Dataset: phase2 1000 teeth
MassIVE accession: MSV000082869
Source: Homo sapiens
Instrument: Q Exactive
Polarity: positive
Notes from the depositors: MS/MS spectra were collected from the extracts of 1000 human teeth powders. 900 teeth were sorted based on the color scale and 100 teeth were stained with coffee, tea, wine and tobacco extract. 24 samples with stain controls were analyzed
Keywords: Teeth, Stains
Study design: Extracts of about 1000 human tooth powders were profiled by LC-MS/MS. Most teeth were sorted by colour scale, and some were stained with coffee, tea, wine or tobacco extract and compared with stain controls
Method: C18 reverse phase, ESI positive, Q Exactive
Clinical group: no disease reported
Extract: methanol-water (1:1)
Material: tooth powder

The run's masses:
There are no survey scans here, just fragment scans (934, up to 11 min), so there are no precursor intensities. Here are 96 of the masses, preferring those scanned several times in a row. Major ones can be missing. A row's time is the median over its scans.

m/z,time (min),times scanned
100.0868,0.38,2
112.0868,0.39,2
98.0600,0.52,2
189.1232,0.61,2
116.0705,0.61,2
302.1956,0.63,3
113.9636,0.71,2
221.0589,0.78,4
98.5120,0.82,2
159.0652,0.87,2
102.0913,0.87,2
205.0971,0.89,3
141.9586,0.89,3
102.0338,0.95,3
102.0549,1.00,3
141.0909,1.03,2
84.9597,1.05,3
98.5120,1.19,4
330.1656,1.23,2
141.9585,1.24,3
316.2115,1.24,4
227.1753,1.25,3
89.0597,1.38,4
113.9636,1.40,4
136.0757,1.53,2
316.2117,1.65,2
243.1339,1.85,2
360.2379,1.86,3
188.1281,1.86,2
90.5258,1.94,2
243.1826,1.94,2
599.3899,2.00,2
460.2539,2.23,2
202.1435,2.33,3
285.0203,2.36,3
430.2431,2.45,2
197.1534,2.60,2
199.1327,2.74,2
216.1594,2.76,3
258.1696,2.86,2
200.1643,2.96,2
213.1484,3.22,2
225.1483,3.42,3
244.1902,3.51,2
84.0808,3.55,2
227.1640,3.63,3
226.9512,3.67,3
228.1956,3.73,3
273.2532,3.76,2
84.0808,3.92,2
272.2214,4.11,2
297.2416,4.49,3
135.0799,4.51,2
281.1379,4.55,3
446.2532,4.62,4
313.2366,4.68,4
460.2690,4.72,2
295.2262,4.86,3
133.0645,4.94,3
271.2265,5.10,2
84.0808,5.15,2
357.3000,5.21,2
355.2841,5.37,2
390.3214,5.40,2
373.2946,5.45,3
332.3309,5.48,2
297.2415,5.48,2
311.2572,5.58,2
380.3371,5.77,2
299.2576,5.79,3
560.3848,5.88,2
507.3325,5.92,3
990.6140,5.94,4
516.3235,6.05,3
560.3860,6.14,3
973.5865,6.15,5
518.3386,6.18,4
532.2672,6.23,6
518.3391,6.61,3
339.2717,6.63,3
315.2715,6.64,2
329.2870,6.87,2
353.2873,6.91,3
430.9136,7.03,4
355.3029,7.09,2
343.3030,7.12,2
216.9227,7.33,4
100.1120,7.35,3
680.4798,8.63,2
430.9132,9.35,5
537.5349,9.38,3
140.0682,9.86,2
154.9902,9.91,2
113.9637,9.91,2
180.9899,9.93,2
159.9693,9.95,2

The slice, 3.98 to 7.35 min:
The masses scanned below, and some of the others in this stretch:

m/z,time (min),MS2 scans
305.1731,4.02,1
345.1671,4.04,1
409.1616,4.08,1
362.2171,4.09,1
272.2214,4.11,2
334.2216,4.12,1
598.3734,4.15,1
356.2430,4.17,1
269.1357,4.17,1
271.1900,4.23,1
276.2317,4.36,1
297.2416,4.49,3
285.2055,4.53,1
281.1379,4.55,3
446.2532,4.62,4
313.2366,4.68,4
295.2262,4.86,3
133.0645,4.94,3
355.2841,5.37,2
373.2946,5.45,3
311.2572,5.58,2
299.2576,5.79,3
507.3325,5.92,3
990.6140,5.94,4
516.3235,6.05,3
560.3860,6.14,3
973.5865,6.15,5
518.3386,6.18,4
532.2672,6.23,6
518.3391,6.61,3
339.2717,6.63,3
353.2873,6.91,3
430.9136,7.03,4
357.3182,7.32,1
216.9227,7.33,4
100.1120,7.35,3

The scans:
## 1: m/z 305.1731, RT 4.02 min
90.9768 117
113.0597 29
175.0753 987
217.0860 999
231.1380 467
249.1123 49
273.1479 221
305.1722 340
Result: Tentative composition C18H25O4+. Estimated probability 0.51.
Fragment ions: 175.0753 C11H11O2+ (loss of C7H14O2) | 217.0860 C13H13O3+ (loss of C5H12O) | 231.1380 C15H19O2+ (loss of C3H6O2) | 249.1123 C14H17O4+ (loss of C4H8) | 273.1479 C17H21O3+ (loss of CH4O) | 305.1722 C18H25O4+ (precursor)

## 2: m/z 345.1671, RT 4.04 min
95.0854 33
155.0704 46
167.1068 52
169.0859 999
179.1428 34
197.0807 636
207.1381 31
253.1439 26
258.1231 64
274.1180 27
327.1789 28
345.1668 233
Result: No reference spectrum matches. Candidate ion formulas, none certain: C18H26NaO5+ 0.21.

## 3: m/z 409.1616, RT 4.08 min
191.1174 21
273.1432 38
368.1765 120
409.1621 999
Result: The ion is C22H26NaO6+. Another ion of the same compound would help confirm this.

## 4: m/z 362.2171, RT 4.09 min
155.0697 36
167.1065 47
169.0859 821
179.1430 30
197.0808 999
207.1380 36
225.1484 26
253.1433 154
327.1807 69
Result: Ion C17H32NO7+, likely [M+NH4]+ of C17H28O7; structure open. Estimated probability 0.83.
Fragment ions: 167.1065 C10H15O2+ (loss of C7H17NO5) | 169.0859 C9H13O3+ (loss of C8H19NO4) | 197.0808 C10H13O4+ | 253.1433 C14H21O4+ | 327.1807 C17H27O6+ (loss of H2O + NH3)

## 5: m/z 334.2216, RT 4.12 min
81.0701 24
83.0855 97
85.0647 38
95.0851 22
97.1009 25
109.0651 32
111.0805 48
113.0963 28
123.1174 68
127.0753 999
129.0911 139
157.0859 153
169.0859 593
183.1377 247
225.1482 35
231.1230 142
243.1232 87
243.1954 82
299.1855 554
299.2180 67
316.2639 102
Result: Tentative composition C16H32NO6+. A better scan would help confirm this. Estimated probability 0.76.
Possible structures for C16H28O6 [M+NH4]+ (probability): 0.10 2,3,10,11-tetrahydropyrenophorol, CC1CCC(O)CCC(=O)OC(C)CCC(O)CCC(=O)O1 | 0.90 something else
Fragment ions: 83.0855 C6H11+ | 111.0805 C7H11O+ | 123.1174 C9H15+ | 127.0753 C7H11O2+ | 129.0911 C7H13O2+ | 157.0859 C8H13O3+ (loss of C8H19NO3) | 169.0859 C9H13O3+ | 183.1377 C11H19O2+ (loss of C5H13NO4) | 231.1230 C11H19O5+ (loss of C5H13NO) | 243.1954 C14H27O3+ (loss of C2H5NO3) | 299.1855 C16H27O5+ (loss of H2O + NH3)

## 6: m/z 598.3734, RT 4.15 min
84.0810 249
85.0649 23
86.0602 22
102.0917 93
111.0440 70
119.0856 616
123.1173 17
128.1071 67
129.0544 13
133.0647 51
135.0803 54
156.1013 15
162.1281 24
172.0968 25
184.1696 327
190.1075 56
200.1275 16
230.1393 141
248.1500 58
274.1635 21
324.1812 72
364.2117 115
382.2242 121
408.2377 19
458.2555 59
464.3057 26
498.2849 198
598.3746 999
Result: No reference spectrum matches. Candidate ion formulas, none certain: C35H52NO7+ 0.70. Under C35H52NO7+: fragments: 498.2849 C29H40NO6+, 458.2555 C26H36NO6+, 382.2242 C20H32NO6+, 364.2117 C20H30NO5+, 324.1812 C17H26NO5+, 248.1500 C11H22NO5+, 230.1393 C11H20NO4+, 190.1075 C8H16NO4+, 184.1696 C11H22NO+, 172.0968 C8H14NO3+, 135.0803 C9H11O+, 133.0647 C9H9O+, 128.1071 C7H14NO+, 119.0856 C9H11+, 111.0440 C6H7O2+, 102.0917 C5H12NO+, 84.0810 C5H10N+.

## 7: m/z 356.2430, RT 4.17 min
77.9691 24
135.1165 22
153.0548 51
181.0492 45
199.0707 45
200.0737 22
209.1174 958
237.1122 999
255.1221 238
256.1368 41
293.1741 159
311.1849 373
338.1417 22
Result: Ion C19H34NO5+, likely [M+NH4]+ of C19H30O5; structure open. Estimated probability 0.87.
Fragment ions: 153.0548 C8H9O3+ | 181.0492 C9H9O4+ | 209.1174 C12H17O3+ (loss of C7H17NO2) | 255.1221 C13H19O5+ (loss of C6H15N) | 293.1741 C17H25O4+ | 311.1849 C17H27O5+ (loss of C2H7N)

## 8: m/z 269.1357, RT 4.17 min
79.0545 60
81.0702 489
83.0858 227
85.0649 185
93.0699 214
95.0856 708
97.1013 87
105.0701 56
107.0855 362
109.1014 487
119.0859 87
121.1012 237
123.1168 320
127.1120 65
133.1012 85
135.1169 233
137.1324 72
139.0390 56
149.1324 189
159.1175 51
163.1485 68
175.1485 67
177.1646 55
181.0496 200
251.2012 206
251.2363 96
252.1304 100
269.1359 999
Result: Tentative composition C12H22NaO5+. Estimated probability 0.56.
Fragment ions: 79.0545 C6H7+ | 81.0702 C6H9+ (loss of C6H13NaO5) | 83.0858 C6H11+ (loss of C6H11NaO5) | 85.0649 C5H9O+ (loss of C7H13NaO4) | 93.0699 C7H9+ | 95.0856 C7H11+ (loss of C5H11NaO5) | 97.1013 C7H13+ (loss of C5H9NaO5) | 105.0701 C8H9+ | 107.0855 C8H11+ | 109.1014 C8H13+ (loss of C4H9NaO5) | 119.0859 C9H11+ | 121.1012 C9H13+ | 123.1168 C9H15+ (loss of C3H7NaO5) | 127.1120 C8H15O+ (loss of C4H7NaO4) | 133.1012 C10H13+ | 135.1169 C10H15+ | 137.1324 C10H17+ (loss of C2H5NaO5) | 139.0390 C7H7O3+ | 149.1324 C11H17+ | 269.1359 C12H22NaO5+ (precursor)

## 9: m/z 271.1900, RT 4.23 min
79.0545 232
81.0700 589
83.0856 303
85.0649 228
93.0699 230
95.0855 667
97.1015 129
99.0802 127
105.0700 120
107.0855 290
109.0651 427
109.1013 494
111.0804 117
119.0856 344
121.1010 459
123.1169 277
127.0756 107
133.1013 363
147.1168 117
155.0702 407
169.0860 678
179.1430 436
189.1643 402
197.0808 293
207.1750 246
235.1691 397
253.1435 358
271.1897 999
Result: Ion C15H27O4+, likely [M+H]+ of C15H26O4; structure open. Estimated probability 0.84.
Possible structures for C15H26O4 [M+H]+ (probability): 0.07 4-methyl-2-nonyl-5-oxooxolane-3-carboxylic acid, CCCCCCCCCC1OC(=O)C(C)C1C(=O)O | 0.04 2-dec-1-enyl-3-methylbutanedioic acid, CCCCCCCCC=CC(C(=O)O)C(C)C(=O)O | 0.89 something else
Fragment ions: 79.0545 C6H7+ (loss of C9H20O4) | 81.0700 C6H9+ (loss of C9H18O4) | 83.0856 C6H11+ (loss of C9H16O4) | 85.0649 C5H9O+ (loss of C10H18O3) | 93.0699 C7H9+ (loss of C8H18O4) | 95.0855 C7H11+ (loss of C8H16O4) | 97.1015 C7H13+ (loss of C8H14O4) | 99.0802 C6H11O+ (loss of C9H16O3) | 105.0700 C8H9+ | 107.0855 C8H11+ (loss of C7H16O4) | 109.0651 C7H9O+ (loss of C8H18O3) | 109.1013 C8H13+ (loss of C7H14O4) | 111.0804 C7H11O+ (loss of C8H16O3) | 119.0856 C9H11+ | 121.1010 C9H13+ (loss of C6H14O4) | 123.1169 C9H15+ (loss of C6H12O4) | 127.0756 C7H11O2+ (loss of C8H16O2) | 133.1013 C10H13+ | 147.1168 C11H15+ | 155.0702 C8H11O3+ (loss of C7H16O) | 169.0860 C9H13O3+ (loss of C6H14O) | 179.1430 C12H19O+ (loss of C3H8O3) | 189.1643 C14H21+ | 207.1750 C14H23O+ (loss of CH2O2 + H2O) | 235.1691 C15H23O2+ (loss of 2 H2O) | 271.1897 C15H27O4+ (precursor)

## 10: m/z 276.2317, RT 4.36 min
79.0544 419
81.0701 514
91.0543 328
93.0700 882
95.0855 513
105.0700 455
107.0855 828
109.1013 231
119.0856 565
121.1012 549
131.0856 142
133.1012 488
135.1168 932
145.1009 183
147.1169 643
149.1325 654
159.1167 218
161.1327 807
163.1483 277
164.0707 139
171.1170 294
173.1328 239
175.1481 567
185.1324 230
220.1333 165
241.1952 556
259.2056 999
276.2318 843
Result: The ion is C18H30NO+. Estimated probability 0.97.
Fragment ions: 79.0544 C6H7+ (loss of C12H23NO) | 81.0701 C6H9+ (loss of C12H21NO) | 91.0543 C7H7+ (loss of C11H23NO) | 93.0700 C7H9+ (loss of C11H21NO) | 95.0855 C7H11+ (loss of C11H19NO) | 105.0700 C8H9+ (loss of C10H21NO) | 107.0855 C8H11+ (loss of C10H19NO) | 109.1013 C8H13+ (loss of C10H17NO) | 119.0856 C9H11+ (loss of C9H19NO) | 121.1012 C9H13+ (loss of C9H17NO) | 131.0856 C10H11+ (loss of C8H19NO) | 133.1012 C10H13+ (loss of C8H17NO) | 135.1168 C10H15+ (loss of C8H15NO) | 145.1009 C11H13+ (loss of C7H17NO) | 147.1169 C11H15+ (loss of C7H15NO) | 149.1325 C11H17+ (loss of C7H13NO) | 159.1167 C12H15+ (loss of C6H15NO) | 161.1327 C12H17+ (loss of C6H13NO) | 163.1483 C12H19+ (loss of C6H11NO) | 173.1328 C13H17+ (loss of C5H13NO) | 175.1481 C13H19+ (loss of C5H11NO) | 241.1952 C18H25+ (loss of H2O + NH3) | 259.2056 C18H27O+ (loss of NH3) | 276.2318 C18H30NO+ (precursor)

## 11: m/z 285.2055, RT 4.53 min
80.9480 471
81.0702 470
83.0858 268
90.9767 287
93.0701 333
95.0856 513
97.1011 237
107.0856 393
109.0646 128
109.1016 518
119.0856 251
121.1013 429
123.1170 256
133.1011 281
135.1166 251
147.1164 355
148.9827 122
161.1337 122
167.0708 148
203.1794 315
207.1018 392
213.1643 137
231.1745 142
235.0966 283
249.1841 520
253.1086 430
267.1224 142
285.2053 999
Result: The ion is C16H29O4+. Estimated probability 1.00.
Fragment ions: 81.0702 C6H9+ | 83.0858 C6H11+ | 93.0701 C7H9+ (loss of C9H20O4) | 95.0856 C7H11+ (loss of C9H18O4) | 97.1011 C7H13+ (loss of C9H16O4) | 107.0856 C8H11+ (loss of C8H18O4) | 109.0646 C7H9O+ (loss of C9H20O3) | 109.1016 C8H13+ (loss of C8H16O4) | 119.0856 C9H11+ | 121.1013 C9H13+ (loss of C7H16O4) | 123.1170 C9H15+ (loss of C7H14O4) | 133.1011 C10H13+ | 135.1166 C10H15+ (loss of C6H14O4) | 147.1164 C11H15+ | 203.1794 C15H23+ | 213.1643 C16H21+ | 231.1745 C16H23O+ (loss of 3 H2O) | 249.1841 C16H25O2+ (loss of 2 H2O) | 285.2053 C16H29O4+ (precursor)

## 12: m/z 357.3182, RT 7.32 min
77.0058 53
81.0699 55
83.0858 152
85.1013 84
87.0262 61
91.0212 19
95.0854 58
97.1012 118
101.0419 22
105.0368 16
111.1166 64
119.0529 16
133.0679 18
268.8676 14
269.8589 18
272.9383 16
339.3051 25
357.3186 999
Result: Tentative composition C22H45OS+. Estimated probability 0.59.
Fragment ions: 77.0058 C2H5OS+ | 81.0699 C6H9+ | 83.0858 C6H11+ | 85.1013 C6H13+ | 87.0262 C4H7S+ | 91.0212 C3H7OS+ | 95.0854 C7H11+ | 97.1012 C7H13+ | 101.0419 C5H9S+ | 105.0368 C4H9OS+ | 111.1166 C8H15+ | 119.0529 C5H11OS+ | 133.0679 C6H13OS+ | 357.3186 C22H45OS+ (precursor)

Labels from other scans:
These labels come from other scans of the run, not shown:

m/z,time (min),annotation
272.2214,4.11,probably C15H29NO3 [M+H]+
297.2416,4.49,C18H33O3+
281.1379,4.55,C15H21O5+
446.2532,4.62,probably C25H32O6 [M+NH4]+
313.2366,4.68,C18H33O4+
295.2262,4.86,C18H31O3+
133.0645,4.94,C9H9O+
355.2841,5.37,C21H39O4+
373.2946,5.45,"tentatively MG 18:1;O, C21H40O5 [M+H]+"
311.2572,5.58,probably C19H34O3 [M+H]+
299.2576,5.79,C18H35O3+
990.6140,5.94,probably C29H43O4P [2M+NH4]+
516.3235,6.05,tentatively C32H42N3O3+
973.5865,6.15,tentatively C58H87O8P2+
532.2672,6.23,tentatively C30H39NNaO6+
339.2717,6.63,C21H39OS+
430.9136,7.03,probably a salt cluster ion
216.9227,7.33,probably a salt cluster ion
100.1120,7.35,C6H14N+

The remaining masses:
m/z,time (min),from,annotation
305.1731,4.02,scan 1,tentatively C18H25O4+
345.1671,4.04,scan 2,unlabelled
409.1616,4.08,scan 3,probably C22H26NaO6+
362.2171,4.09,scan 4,probably C17H28O7 [M+NH4]+
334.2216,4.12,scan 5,tentatively C16H32NO6+
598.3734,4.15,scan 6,unlabelled
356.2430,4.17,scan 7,probably C19H30O5 [M+NH4]+
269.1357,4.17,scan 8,tentatively C12H22NaO5+
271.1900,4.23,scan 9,probably C15H26O4 [M+H]+
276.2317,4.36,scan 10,C18H30NO+
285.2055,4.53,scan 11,C16H29O4+
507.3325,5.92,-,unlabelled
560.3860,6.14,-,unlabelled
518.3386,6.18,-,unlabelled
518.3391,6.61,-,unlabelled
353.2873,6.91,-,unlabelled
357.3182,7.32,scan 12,tentatively C22H45OS+